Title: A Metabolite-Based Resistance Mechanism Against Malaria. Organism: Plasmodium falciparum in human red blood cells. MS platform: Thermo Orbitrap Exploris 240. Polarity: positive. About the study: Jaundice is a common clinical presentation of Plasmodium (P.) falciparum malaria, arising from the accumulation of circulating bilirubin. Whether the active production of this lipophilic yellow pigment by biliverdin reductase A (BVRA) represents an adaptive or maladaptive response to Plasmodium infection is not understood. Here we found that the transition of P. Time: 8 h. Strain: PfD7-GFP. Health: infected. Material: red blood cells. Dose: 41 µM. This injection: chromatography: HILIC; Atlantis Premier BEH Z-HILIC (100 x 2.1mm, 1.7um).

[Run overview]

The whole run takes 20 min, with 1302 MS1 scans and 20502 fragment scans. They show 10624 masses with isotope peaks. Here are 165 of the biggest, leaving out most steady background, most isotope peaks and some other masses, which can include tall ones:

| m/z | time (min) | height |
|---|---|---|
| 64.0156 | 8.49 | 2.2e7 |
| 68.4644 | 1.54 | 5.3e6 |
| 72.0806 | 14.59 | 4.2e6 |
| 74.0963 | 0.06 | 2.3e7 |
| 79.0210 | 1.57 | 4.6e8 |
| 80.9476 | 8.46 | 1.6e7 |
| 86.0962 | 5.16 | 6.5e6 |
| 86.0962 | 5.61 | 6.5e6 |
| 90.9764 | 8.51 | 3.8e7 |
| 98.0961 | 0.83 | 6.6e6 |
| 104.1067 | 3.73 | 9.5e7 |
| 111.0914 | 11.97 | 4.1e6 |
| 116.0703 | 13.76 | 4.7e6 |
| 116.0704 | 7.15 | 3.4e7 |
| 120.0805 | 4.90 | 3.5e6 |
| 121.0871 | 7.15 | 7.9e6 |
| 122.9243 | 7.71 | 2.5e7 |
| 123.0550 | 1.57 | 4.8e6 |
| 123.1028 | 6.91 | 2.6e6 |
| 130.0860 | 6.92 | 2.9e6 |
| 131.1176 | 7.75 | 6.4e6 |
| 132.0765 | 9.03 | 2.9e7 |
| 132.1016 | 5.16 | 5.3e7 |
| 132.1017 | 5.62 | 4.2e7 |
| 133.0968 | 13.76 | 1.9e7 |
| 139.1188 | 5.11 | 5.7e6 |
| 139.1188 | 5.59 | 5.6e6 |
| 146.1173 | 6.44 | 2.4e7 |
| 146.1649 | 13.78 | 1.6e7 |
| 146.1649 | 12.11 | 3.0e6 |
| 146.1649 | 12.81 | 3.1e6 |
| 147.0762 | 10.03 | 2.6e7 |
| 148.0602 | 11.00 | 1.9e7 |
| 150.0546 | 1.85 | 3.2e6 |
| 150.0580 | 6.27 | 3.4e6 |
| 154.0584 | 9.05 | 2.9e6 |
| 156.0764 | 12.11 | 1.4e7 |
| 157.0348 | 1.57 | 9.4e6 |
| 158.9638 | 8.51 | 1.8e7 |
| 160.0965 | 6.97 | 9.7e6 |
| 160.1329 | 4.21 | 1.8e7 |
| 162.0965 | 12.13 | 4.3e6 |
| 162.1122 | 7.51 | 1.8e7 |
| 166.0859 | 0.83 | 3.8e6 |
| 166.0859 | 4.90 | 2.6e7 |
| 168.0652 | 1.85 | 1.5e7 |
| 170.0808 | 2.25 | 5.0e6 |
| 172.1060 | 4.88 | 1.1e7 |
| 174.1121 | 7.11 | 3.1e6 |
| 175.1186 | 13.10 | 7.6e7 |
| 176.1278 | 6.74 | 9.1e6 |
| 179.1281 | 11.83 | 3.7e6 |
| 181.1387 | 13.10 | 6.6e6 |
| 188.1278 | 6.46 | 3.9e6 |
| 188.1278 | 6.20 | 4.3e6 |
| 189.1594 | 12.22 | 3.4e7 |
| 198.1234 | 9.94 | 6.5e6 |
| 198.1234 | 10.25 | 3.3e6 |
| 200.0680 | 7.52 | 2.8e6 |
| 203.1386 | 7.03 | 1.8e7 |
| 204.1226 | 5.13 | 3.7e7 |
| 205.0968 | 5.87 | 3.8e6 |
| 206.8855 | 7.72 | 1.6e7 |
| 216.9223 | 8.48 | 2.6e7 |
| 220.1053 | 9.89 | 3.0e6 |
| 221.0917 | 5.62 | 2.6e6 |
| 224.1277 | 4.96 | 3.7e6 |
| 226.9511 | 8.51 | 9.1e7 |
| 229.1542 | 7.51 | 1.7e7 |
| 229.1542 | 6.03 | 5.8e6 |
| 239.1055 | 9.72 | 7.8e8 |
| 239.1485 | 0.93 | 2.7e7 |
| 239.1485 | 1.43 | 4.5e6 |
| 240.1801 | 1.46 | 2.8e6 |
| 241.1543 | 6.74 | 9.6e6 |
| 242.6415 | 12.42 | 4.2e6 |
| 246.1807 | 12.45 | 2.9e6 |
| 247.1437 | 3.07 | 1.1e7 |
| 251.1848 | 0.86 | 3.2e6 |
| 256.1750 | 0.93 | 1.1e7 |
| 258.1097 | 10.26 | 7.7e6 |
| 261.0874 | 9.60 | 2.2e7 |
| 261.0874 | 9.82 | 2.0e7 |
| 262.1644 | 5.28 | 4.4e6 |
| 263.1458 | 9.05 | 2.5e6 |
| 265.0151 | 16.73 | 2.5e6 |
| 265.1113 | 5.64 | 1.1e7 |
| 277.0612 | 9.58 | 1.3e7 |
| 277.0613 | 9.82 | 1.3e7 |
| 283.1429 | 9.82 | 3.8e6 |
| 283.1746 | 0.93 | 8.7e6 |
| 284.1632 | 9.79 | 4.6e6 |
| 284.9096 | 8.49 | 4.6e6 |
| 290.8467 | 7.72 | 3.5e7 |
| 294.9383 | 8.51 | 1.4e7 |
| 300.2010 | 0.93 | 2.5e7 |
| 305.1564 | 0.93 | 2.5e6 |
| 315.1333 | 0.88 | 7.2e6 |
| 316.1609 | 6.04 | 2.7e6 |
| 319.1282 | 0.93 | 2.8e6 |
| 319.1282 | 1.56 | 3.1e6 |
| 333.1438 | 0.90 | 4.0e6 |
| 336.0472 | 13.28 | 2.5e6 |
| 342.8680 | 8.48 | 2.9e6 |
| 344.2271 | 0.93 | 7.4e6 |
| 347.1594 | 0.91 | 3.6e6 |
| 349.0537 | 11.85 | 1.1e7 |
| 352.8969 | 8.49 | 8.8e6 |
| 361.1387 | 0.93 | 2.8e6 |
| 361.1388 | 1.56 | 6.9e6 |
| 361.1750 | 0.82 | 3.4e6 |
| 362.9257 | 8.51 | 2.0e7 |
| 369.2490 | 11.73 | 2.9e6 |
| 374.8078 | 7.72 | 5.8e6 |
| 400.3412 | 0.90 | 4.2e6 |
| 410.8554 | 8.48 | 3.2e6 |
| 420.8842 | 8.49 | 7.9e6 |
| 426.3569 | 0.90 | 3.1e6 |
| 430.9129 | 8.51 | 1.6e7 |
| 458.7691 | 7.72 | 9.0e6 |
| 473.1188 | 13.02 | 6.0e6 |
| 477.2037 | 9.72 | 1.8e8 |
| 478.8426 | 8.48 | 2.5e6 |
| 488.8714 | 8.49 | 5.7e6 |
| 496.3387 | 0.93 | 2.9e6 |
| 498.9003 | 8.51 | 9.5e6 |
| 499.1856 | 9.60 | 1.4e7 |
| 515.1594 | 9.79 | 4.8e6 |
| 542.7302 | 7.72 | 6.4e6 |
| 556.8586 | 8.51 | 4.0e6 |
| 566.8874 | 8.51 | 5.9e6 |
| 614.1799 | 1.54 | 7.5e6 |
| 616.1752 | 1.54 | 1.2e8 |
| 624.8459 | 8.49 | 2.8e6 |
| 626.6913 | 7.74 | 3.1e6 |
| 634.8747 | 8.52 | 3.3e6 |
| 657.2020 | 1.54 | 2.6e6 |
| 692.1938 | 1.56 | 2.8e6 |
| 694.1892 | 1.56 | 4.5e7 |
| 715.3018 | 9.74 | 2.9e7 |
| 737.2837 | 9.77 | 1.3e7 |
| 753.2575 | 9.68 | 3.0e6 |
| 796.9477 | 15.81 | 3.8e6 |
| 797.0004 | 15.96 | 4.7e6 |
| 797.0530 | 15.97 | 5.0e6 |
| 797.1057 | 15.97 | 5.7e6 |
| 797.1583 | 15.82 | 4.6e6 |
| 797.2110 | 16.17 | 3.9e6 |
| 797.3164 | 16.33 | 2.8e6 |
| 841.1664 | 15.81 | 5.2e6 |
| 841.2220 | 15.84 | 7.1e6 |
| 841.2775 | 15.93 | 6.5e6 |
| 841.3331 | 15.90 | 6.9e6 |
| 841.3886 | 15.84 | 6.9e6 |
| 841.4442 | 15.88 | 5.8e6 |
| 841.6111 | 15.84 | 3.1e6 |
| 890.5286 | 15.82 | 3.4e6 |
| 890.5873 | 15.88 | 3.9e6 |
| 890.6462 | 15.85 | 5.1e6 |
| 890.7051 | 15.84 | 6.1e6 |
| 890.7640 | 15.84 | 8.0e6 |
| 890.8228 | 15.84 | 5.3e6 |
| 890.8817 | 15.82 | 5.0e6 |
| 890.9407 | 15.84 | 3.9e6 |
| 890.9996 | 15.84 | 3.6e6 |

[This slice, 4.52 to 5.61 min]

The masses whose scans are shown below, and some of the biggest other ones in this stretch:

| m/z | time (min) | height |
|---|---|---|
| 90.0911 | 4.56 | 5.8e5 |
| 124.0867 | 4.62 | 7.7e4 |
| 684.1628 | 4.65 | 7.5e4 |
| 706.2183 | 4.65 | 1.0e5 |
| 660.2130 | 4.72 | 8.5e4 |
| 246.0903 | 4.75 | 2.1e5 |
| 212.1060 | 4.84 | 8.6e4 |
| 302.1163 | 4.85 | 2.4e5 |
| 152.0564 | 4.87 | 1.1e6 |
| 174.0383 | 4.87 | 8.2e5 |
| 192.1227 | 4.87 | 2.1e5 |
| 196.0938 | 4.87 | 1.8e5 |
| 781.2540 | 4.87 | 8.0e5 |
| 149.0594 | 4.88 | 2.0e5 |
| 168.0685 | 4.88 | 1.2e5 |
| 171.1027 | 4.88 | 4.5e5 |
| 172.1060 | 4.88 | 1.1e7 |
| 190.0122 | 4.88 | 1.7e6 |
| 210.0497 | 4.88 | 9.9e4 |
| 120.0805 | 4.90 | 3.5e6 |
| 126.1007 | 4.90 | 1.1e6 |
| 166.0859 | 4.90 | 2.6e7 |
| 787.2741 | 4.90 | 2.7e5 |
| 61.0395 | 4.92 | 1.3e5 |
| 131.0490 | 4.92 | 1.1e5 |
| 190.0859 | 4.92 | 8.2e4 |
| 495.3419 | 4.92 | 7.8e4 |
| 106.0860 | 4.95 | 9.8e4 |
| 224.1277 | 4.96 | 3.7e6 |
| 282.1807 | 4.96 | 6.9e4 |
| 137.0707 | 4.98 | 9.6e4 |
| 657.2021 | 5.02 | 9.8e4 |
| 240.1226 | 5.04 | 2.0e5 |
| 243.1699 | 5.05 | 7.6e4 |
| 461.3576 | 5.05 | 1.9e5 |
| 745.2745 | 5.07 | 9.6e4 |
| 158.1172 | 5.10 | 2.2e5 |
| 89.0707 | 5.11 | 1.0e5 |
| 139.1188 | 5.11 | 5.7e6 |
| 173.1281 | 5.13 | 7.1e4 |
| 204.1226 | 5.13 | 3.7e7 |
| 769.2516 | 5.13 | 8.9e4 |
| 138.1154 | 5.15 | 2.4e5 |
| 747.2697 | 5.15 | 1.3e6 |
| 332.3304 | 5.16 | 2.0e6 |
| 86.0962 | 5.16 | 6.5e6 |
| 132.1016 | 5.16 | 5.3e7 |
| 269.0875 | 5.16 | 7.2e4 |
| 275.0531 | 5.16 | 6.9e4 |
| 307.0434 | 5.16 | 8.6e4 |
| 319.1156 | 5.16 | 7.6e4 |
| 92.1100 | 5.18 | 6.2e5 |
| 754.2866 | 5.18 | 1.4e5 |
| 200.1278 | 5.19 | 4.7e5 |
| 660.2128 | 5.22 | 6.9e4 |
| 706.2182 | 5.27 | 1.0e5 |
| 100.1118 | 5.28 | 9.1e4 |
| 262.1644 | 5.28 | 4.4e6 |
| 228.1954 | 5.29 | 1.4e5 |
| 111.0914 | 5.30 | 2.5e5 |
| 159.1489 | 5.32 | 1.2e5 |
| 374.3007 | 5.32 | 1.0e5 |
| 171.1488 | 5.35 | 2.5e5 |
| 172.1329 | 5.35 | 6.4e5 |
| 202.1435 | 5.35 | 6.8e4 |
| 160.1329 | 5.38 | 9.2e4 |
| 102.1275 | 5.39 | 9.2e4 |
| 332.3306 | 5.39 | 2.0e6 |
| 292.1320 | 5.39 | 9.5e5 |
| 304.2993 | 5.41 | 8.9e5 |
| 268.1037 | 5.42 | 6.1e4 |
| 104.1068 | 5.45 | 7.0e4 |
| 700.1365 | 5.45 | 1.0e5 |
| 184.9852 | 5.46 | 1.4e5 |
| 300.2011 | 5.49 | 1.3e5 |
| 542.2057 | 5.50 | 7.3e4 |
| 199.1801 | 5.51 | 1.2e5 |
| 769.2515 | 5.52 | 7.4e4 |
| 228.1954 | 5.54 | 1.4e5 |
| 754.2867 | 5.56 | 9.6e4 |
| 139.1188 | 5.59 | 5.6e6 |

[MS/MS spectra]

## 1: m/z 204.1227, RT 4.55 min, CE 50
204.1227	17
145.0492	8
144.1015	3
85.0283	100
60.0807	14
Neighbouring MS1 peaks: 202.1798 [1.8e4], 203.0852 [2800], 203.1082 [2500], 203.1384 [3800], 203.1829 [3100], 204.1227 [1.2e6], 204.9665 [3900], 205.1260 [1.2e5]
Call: Composition C9H18NO4+; not identified further. Confidence 1.00. Class: Carboxylic acids and derivatives.
Peaks: 60.0807 C3H10N+; 85.0283 C4H5O2+; 145.0492 C6H9O4+; 204.1227 C9H18NO4+ precursor

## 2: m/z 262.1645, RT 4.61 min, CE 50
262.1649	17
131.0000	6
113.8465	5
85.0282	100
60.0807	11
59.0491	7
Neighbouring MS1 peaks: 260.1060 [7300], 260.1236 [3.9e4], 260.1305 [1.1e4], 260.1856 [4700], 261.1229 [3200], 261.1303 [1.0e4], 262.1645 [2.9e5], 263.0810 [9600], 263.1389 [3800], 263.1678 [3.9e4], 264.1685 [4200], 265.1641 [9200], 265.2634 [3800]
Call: Level 3: CAR 5:0;O | C12H23NO5 | [M+H]+.
Peaks: 59.0491 C3H7O+; 60.0807 C3H10N+; 85.0282 C4H5O2+; 262.1649 C12H24NO5+ precursor

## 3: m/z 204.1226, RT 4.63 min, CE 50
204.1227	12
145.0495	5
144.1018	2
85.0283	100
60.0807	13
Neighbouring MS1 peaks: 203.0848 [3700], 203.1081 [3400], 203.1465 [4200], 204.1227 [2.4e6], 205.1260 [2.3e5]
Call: Level 2: Acetylcarnitine | C9H17NO4 | [M+H]+ | CC(=O)OC(CC(=O)[O-])C[N+](C)(C)C. Class: Fatty Acyls.
Peaks: 60.0807 C3H10N+ protonated trimethylamine; 85.0283 C4H5O2+ acylcarnitine marker; 144.1018 C7H14NO2+; 145.0495 C6H9O4+; 204.1227 C9H18NO4+ precursor

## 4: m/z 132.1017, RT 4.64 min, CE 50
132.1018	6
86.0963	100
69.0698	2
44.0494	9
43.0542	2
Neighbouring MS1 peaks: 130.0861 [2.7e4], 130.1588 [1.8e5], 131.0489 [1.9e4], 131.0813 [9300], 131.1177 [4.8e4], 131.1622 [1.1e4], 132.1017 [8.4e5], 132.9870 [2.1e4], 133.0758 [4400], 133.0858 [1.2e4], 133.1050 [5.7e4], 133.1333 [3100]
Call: Formula C6H13NO2, ion [M+H]+. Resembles Leucine (CC(C)CC(N)C(=O)O) but not peak for peak; possibly an isomer. The isomer Norleucine (CCCCC(N)C(=O)O) fits about as well. Class: Organic acids and derivatives > Carboxylic acids and derivatives.
Peaks: 43.0542 C3H7+; 44.0494 C2H6N+; 69.0698 C5H9+; 86.0963 C5H12N+; 132.1018 C6H14NO2+ precursor

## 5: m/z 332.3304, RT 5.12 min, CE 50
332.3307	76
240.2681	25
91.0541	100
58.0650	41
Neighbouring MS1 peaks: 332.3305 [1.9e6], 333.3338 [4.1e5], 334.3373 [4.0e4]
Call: Benzyl-dimethyl-tetradecylammonium, CCCCCCCCCCCCCC[N+](C)(C)Cc1ccccc1 or a close isomer (C23H42N, [M]+). Confidence 0.97. Class: Benzene and substituted derivatives.
Peaks: 58.0650 C3H8N+; 91.0541 C7H7+; 240.2681 C16H34N+; 332.3307 C23H42N+ precursor

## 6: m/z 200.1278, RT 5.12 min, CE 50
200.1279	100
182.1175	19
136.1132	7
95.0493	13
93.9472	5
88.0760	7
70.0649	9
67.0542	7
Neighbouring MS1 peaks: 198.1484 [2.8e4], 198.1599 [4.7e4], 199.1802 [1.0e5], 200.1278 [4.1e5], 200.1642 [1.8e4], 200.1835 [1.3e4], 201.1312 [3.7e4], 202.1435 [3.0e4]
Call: C10H18NO3+; most likely C10H17NO3 as [M+H]+. No structure assigned. Confidence 0.95.
Peaks: 67.0542 C5H7+; 70.0649 C4H8N+; 88.0760 C4H10NO+; 95.0493 C6H7O+; 182.1175 C10H16NO2+; 200.1279 C10H18NO3+ precursor

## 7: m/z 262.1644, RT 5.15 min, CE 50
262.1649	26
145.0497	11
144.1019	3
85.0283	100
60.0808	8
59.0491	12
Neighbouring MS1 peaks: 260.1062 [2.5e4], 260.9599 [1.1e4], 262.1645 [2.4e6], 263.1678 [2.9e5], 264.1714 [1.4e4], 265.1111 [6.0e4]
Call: CAR 5:0;O, C12H23NO5, [M+H]+; acylcarnitine by its class-specific fragments. The places of the oxygens and of any double bond are not determined.
Peaks: 59.0491 C3H7O+; 60.0808 C3H10N+; 85.0283 C4H5O2+; 145.0497 C6H9O4+; 262.1649 C12H24NO5+ precursor

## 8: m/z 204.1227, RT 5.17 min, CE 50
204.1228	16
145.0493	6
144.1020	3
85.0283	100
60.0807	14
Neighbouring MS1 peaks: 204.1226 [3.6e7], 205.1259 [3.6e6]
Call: Composition C9H18NO4+; not identified further. Confidence 1.00. Class: Carboxylic acids and derivatives.
Peaks: 60.0807 C3H10N+; 85.0283 C4H5O2+; 145.0493 C6H9O4+; 204.1228 C9H18NO4+ precursor

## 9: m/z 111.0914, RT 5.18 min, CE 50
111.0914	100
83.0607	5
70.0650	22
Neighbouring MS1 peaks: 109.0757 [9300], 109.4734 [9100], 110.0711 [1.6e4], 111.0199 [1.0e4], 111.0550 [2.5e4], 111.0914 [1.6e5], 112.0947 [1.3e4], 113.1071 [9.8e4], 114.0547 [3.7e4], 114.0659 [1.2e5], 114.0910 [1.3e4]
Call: Composition C6H11N2+; not identified further. Confidence 1.00.
Peaks: 70.0650 C4H8N+; 83.0607 C4H7N2+; 111.0914 C6H11N2+ precursor

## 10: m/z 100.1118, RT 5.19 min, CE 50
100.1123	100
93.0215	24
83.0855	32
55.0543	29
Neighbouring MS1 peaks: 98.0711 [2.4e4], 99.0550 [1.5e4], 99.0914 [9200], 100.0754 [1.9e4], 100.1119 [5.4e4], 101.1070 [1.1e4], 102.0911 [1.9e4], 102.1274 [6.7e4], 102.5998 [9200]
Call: Composition C6H14N+; not identified further. Confidence 1.00.
Peaks: 55.0543 C4H7+; 83.0855 C6H11+; 100.1123 C6H14N+ precursor

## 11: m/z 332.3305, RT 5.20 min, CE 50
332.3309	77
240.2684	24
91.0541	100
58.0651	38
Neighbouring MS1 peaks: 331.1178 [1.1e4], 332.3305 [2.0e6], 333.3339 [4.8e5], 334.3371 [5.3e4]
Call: Benzyl-dimethyl-tetradecylammonium, CCCCCCCCCCCCCC[N+](C)(C)Cc1ccccc1 or a close isomer (C23H42N, [M]+). Confidence 0.97. Class: Benzene and substituted derivatives.
Peaks: 58.0651 C3H8N+; 91.0541 C7H7+; 240.2684 C16H34N+; 332.3309 C23H42N+ precursor

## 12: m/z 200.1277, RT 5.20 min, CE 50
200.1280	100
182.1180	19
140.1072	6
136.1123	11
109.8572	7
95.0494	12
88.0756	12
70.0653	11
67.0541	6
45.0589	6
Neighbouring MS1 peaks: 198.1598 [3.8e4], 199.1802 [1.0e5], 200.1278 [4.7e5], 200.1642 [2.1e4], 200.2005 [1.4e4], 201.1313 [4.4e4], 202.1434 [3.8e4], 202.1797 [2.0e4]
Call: C10H18NO3+; most likely C10H17NO3 as [M+H]+. No structure assigned. Confidence 0.95.
Peaks: 67.0541 C5H7+; 70.0653 C4H8N+; 88.0756 C4H10NO+; 95.0494 C6H7O+; 136.1123 C9H14N+; 140.1072 C8H14NO+; 182.1180 C10H16NO2+; 200.1280 C10H18NO3+ precursor

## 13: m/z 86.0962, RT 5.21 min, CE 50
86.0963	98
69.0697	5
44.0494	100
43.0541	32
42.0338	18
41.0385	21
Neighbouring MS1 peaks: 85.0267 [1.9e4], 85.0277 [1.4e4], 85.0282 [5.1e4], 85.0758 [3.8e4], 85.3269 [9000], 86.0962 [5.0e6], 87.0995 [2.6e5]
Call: This mass peaks at the same time as that of scan 4, whose fragments include this mass, so it may be a piece broken off in the ion source. From this scan alone: Composition C5H12N+; not identified further. Possibly formed in the source. Confidence 1.00.
Peaks: 41.0385 C3H5+; 42.0338 C2H4N+; 43.0541 C3H7+; 44.0494 C2H6N+; 69.0697 C5H9+; 86.0963 C5H12N+ precursor

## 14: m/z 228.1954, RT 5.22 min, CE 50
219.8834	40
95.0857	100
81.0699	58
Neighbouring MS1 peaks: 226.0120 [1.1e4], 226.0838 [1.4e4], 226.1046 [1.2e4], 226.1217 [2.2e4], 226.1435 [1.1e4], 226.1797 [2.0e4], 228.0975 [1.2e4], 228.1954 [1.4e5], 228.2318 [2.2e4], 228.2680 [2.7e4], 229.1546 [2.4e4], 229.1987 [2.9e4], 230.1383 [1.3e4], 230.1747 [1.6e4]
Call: Composition C13H26NO2+; not identified further. Confidence 1.00.
Peaks: 81.0699 C6H9+; 95.0857 C7H11+

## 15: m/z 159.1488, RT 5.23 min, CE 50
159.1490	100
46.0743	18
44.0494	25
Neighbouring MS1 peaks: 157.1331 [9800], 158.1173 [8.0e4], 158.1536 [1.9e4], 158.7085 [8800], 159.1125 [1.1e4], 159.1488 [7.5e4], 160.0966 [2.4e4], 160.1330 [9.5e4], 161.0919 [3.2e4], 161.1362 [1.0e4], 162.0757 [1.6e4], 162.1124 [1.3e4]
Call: Composition C8H19N2O+; not identified further. A better scan would help confirm this. Confidence 0.94.
Peaks: 44.0494 C2H6N+; 159.1490 C8H19N2O+ precursor

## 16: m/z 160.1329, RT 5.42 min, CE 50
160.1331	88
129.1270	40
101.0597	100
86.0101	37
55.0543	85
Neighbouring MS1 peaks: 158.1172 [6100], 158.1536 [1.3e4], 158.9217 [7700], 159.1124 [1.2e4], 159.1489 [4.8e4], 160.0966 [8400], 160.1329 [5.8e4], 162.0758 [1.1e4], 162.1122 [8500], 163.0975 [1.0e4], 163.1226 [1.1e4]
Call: Composition C8H18NO2+; not identified further. Confidence 0.99.
Peaks: 55.0543 C4H7+; 101.0597 C5H9O2+; 160.1331 C8H18NO2+ precursor

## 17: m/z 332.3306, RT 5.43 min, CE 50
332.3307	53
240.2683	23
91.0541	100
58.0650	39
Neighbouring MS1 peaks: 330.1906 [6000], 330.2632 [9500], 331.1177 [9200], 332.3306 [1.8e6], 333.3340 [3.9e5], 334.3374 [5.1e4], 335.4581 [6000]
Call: Benzyl-dimethyl-tetradecylammonium, CCCCCCCCCCCCCC[N+](C)(C)Cc1ccccc1 or a close isomer (C23H42N, [M]+). Confidence 0.97. Class: Benzene and substituted derivatives.
Peaks: 58.0650 C3H8N+; 91.0541 C7H7+; 240.2683 C16H34N+; 332.3307 C23H42N+ precursor

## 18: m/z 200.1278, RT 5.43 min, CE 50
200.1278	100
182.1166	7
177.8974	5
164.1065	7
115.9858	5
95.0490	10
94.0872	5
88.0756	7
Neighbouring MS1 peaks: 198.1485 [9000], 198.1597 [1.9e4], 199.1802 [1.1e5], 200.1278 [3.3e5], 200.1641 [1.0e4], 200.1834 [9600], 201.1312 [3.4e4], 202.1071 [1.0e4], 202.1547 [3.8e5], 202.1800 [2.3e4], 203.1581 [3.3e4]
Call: Composition C10H18NO3+; not identified further. Confidence 1.00.
Peaks: 88.0756 C4H10NO+; 95.0490 C6H7O+; 164.1065 C10H14NO+; 182.1166 C10H16NO2+; 200.1278 C10H18NO3+ precursor

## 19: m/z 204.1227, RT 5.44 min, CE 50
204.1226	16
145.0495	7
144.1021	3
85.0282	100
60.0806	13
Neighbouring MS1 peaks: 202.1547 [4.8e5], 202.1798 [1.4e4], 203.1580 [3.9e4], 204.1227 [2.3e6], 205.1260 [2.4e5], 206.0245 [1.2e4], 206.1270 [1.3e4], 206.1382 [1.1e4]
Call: Level 2: Acetylcarnitine | C9H17NO4 | [M+H]+ | O=C(C)OC(CC(=O)[O-])C[N+](C)(C)C. Class: Lipids and lipid-like molecules / Fatty Acyls.
Peaks: 60.0806 C3H10N+ protonated trimethylamine; 85.0282 C4H5O2+ acylcarnitine marker; 144.1021 C7H14NO2+; 145.0495 C6H9O4+; 204.1226 C9H18NO4+ precursor

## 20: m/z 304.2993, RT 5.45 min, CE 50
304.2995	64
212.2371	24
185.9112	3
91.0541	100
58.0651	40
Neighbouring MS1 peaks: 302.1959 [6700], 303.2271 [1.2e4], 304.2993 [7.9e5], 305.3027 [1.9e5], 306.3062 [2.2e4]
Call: Benzododecinium, CCCCCCCCCCCC[N+](C)(C)Cc1ccccc1 or a close isomer (C21H38N, [M]+). Confidence 0.97. Class: Benzene and substituted derivatives.
Peaks: 58.0651 C3H8N+; 91.0541 C7H7+; 212.2371 C14H30N+; 304.2995 C21H38N+ precursor

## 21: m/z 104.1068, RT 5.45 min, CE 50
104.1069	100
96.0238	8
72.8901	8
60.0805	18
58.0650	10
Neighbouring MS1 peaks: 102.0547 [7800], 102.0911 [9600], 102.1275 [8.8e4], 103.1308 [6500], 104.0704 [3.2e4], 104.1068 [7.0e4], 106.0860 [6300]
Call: Composition C5H14NO+; not identified further. Confidence 1.00. Class: Organonitrogen compounds.
Peaks: 58.0650 C3H8N+; 60.0805 C3H10N+; 104.1069 C5H14NO+ precursor

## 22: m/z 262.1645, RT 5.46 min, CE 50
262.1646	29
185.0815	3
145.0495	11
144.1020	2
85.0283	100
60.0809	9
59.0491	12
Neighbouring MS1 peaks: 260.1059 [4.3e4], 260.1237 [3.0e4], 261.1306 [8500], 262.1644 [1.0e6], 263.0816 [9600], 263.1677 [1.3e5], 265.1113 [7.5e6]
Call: [M+H]+ of CAR 5:0;O, C12H23NO5 (rule-based lipid annotation).
Peaks: 59.0491 C3H7O+; 60.0809 C3H10N+; 85.0283 C4H5O2+; 145.0495 C6H9O4+; 262.1646 C12H24NO5+ precursor

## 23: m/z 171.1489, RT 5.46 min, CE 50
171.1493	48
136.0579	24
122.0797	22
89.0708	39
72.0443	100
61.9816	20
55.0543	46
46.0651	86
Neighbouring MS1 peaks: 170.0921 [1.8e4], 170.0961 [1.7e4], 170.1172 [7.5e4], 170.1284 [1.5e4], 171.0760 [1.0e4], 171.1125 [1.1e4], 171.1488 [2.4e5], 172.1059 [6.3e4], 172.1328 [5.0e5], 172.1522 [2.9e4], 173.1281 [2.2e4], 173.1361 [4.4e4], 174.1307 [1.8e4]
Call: C9H19N2O+; most likely C9H18N2O as [M+H]+. No structure assigned. Confidence 0.97. Class: Organic carbonic acids and derivatives.
Chance of each structure for C9H18N2O [M+H]+: 0.30 3-Cyclohexyl-1,1-dimethylurea, CN(C)C(=O)NC1CCCCC1; 0.70 none of these
Peaks: 46.0651 C2H8N+; 55.0543 C4H7+; 72.0443 C3H6NO+; 89.0708 C3H9N2O+; 171.1493 C9H19N2O+ precursor

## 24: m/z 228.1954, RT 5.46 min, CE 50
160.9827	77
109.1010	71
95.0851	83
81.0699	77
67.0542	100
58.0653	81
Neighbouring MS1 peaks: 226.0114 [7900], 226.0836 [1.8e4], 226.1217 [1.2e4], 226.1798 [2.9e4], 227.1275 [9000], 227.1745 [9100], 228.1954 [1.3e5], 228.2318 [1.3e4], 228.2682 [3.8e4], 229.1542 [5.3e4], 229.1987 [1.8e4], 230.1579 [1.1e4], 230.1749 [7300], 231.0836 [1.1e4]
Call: Composition C13H26NO2+; not identified further. Confidence 1.00.
Peaks: 58.0653 C3H8N+; 67.0542 C5H7+; 81.0699 C6H9+; 95.0851 C7H11+; 109.1010 C8H13+

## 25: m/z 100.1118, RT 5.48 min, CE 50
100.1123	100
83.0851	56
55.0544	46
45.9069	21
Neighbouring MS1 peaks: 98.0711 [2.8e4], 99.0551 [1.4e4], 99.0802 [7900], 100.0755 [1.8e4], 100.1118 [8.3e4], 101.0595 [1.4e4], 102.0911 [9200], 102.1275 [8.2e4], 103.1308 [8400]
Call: Composition C6H14N+; not identified further. Confidence 1.00.
Peaks: 55.0544 C4H7+; 83.0851 C6H11+; 100.1123 C6H14N+ precursor

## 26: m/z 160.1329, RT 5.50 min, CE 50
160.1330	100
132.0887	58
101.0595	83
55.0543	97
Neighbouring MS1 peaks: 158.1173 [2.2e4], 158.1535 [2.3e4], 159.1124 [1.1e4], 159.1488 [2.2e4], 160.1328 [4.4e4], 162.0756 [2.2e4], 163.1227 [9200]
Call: Composition C8H18NO2+; not identified further. Confidence 1.00.
Peaks: 55.0543 C4H7+; 101.0595 C5H9O2+; 160.1330 C8H18NO2+ precursor

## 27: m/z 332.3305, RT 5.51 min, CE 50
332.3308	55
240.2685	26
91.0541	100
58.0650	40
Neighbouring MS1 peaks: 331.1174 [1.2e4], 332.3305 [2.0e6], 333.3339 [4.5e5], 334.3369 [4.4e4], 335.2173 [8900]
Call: Benzyl-dimethyl-tetradecylammonium, CCCCCCCCCCCCCC[N+](C)(C)Cc1ccccc1 or a close isomer (C23H42N, [M]+). Confidence 0.97. Class: Benzene and substituted derivatives.
Peaks: 58.0650 C3H8N+; 91.0541 C7H7+; 240.2685 C16H34N+; 332.3308 C23H42N+ precursor

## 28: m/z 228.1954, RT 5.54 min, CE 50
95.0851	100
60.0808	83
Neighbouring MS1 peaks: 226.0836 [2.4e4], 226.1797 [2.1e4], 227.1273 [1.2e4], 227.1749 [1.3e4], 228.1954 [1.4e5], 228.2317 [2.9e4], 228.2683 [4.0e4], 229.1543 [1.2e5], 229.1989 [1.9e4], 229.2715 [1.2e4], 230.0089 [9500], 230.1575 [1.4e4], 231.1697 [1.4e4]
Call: C13H26NO2+; most likely C13H25NO2 as [M+H]+. No structure assigned. A better scan would help confirm this. Confidence 0.71.
Chance of each structure for C13H22O2 [M+NH4]+: 0.13 Neryl propionate, CCC(=O)OCC=C(C)CCC=C(C)C; 0.87 none of these
Peaks: 60.0808 C3H10N+; 95.0851 C7H11+

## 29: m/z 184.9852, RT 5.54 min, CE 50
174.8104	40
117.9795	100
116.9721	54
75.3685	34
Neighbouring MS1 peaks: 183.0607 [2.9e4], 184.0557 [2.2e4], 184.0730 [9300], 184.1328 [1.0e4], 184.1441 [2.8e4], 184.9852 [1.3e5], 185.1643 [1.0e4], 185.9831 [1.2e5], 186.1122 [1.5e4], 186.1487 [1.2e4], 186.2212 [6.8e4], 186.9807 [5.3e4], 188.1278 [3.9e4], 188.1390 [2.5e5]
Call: Reads as inorganic or metal-containing ion. A better scan would help confirm this. Confidence 0.78.

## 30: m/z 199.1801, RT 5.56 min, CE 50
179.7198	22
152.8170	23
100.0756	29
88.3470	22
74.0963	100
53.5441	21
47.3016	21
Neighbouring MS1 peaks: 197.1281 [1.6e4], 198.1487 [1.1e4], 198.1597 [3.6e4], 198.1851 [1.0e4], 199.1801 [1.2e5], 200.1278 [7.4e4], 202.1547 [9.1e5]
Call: C11H23N2O+; most likely C11H22N2O as [M+H]+. No structure assigned. Confidence 0.92. Class: Organic carbonic acids and derivatives.
Chance of each structure for C11H22N2O [M+H]+: 0.40 3-cyclohexyl-1,1-diethylurea, CCN(CC)C(=O)NC1CCCCC1; 0.60 none of these
Peaks: 74.0963 C4H12N+; 100.0756 C5H10NO+

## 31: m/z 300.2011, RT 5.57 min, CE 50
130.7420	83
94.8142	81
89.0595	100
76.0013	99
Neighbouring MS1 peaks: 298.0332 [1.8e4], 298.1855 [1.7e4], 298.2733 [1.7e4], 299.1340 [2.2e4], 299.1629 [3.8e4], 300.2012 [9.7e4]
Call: Ion formula probably C12H30NO7+. Another ion of the same compound would help confirm this. Much of the strong signal is not assigned to this ion.

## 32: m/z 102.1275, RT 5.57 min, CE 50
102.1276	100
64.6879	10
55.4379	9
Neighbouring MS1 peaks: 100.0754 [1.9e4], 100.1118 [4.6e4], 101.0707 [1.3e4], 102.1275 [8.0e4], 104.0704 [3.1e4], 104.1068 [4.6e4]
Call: Composition C6H16N+; not identified further. A better scan would help confirm this.

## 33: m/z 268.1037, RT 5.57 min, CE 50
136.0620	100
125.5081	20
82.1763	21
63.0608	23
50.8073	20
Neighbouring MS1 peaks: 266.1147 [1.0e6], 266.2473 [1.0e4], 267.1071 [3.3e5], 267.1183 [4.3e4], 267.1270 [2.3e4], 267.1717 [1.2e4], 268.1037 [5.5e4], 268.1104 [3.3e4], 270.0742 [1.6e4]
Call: Ion formula probably C10H14N5O4+. Confidence 0.81.
Peaks: 136.0620 C5H6N5+

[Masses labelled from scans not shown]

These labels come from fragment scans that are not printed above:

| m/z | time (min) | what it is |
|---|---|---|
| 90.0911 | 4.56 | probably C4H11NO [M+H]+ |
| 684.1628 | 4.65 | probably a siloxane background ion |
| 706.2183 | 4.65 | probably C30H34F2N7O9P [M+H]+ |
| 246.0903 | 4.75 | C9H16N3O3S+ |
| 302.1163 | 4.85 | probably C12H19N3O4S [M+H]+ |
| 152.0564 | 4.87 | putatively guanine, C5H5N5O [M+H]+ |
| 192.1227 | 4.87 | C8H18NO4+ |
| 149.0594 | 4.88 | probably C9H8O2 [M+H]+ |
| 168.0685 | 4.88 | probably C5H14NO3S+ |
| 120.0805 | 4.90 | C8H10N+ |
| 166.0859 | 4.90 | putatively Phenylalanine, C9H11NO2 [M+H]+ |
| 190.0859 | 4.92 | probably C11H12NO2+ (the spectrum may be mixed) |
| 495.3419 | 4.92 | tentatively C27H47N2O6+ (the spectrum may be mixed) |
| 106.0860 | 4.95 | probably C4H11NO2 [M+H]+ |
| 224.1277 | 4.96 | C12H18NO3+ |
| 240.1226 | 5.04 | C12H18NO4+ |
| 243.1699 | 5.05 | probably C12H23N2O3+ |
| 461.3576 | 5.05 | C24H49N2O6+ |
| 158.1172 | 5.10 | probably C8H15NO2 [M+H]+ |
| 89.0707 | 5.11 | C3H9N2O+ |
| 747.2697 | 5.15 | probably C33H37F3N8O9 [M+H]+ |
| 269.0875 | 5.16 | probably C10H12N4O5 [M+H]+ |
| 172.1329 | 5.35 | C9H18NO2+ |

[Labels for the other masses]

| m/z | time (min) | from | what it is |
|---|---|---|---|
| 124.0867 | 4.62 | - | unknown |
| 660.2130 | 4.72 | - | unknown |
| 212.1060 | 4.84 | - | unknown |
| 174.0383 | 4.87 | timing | probably [M+Na]+ of the molecule that gives 152.0564 (putatively guanine) |
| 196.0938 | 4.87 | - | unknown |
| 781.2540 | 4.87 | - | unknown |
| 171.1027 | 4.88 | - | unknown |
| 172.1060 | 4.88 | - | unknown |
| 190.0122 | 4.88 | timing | probably [M+K]+ of the molecule that gives 152.0564 (putatively guanine) |
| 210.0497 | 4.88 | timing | probably [M+2Na-H]+ of the molecule that gives 166.0859 (putatively Phenylalanine) |
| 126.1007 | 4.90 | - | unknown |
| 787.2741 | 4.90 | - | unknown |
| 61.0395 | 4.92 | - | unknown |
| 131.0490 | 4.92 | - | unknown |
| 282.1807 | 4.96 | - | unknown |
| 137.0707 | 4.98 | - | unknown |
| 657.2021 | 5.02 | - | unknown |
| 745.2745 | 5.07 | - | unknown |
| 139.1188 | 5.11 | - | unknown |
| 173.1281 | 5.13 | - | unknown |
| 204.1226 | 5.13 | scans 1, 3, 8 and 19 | putatively Acetylcarnitine, C9H17NO4 [M+H]+ |
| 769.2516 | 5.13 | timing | probably [M+Na]+ of the molecule that gives 747.2697 (C33H37F3N8O9) |
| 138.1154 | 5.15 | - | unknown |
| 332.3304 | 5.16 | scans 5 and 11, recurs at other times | Benzyl-dimethyl-tetradecylammonium or an isomer, C23H42N [M]+, usually a lab contaminant (perhaps background, or a peak's tail) |
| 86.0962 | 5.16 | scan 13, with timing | C5H12N+, probably an in-source fragment of the molecule that gives 132.1016 (tentatively Leucine or an isomer) |
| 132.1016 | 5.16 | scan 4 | tentatively Leucine or an isomer, C6H13NO2 [M+H]+ |
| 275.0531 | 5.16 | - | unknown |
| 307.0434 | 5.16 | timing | probably [M+K]+ of the molecule that gives 269.0875 (C10H12N4O5) |
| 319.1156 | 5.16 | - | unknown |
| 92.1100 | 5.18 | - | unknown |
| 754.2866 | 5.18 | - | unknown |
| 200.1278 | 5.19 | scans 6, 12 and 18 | probably C10H17NO3 [M+H]+ |
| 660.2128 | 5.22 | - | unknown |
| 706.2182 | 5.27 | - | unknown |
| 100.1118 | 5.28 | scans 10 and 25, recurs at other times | C6H14N+ (perhaps background, or a peak's tail) |
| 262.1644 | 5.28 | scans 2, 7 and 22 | CAR 5:0;O, C12H23NO5 [M+H]+ |
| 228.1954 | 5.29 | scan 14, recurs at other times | C13H26NO2+ (perhaps background, or a peak's tail) |
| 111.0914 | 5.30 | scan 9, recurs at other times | C6H11N2+ (perhaps background, or a peak's tail) |
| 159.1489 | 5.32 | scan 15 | probably C8H19N2O+ |
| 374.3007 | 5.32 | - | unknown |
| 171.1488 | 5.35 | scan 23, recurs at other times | probably C9H18N2O [M+H]+ (perhaps background, or a peak's tail) |
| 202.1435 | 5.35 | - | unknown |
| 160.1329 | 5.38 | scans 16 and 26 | C8H18NO2+ |
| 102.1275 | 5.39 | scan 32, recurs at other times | probably C6H16N+ (perhaps background, or a peak's tail) |
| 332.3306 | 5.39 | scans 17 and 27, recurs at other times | Benzyl-dimethyl-tetradecylammonium or an isomer, C23H42N [M]+, usually a lab contaminant (perhaps background, or a peak's tail) |
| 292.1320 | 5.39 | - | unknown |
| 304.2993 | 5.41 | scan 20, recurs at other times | Benzododecinium or an isomer, C21H38N [M]+, usually a lab contaminant (perhaps background, or a peak's tail) |
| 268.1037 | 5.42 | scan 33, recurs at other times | tentatively C10H14N5O4+ (perhaps background, or a peak's tail) |
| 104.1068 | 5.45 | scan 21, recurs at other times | C5H14NO+ (perhaps background, or a peak's tail) |
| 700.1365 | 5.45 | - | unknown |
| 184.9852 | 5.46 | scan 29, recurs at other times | probably an inorganic or metal-containing ion (perhaps background, or a peak's tail) |
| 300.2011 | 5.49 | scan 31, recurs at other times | tentatively C12H30NO7+ (the spectrum may be mixed) (perhaps background, or a peak's tail) |
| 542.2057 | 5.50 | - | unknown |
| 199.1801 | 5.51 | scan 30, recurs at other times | probably C11H22N2O [M+H]+ (perhaps background, or a peak's tail) |
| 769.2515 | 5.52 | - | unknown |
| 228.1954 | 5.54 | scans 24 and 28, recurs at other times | probably C13H25NO2 [M+H]+ (perhaps background, or a peak's tail) |
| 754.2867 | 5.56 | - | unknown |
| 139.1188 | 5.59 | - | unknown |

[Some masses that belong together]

- At 4.87 min, 3 masses probably come from one molecule, putatively guanine (C5H5N5O): 152.0564 [M+H]+, 174.0383 [M+Na]+ and 190.0122 [M+K]+.
- At 4.90 min, 2 masses probably come from one molecule, putatively Phenylalanine (C9H11NO2): 166.0859 [M+H]+ and 210.0497 [M+2Na-H]+.
- At 5.15 min, 2 masses probably come from one molecule, C33H37F3N8O9: 747.2697 [M+H]+ and 769.2516 [M+Na]+.
- At 5.16 min, 2 masses probably come from one molecule, tentatively Leucine or an isomer (C6H13NO2): 132.1016 [M+H]+ and 86.0962 fragment.
- At 5.16 min, 2 masses probably come from one molecule, C10H12N4O5: 269.0875 [M+H]+ and 307.0434 [M+K]+.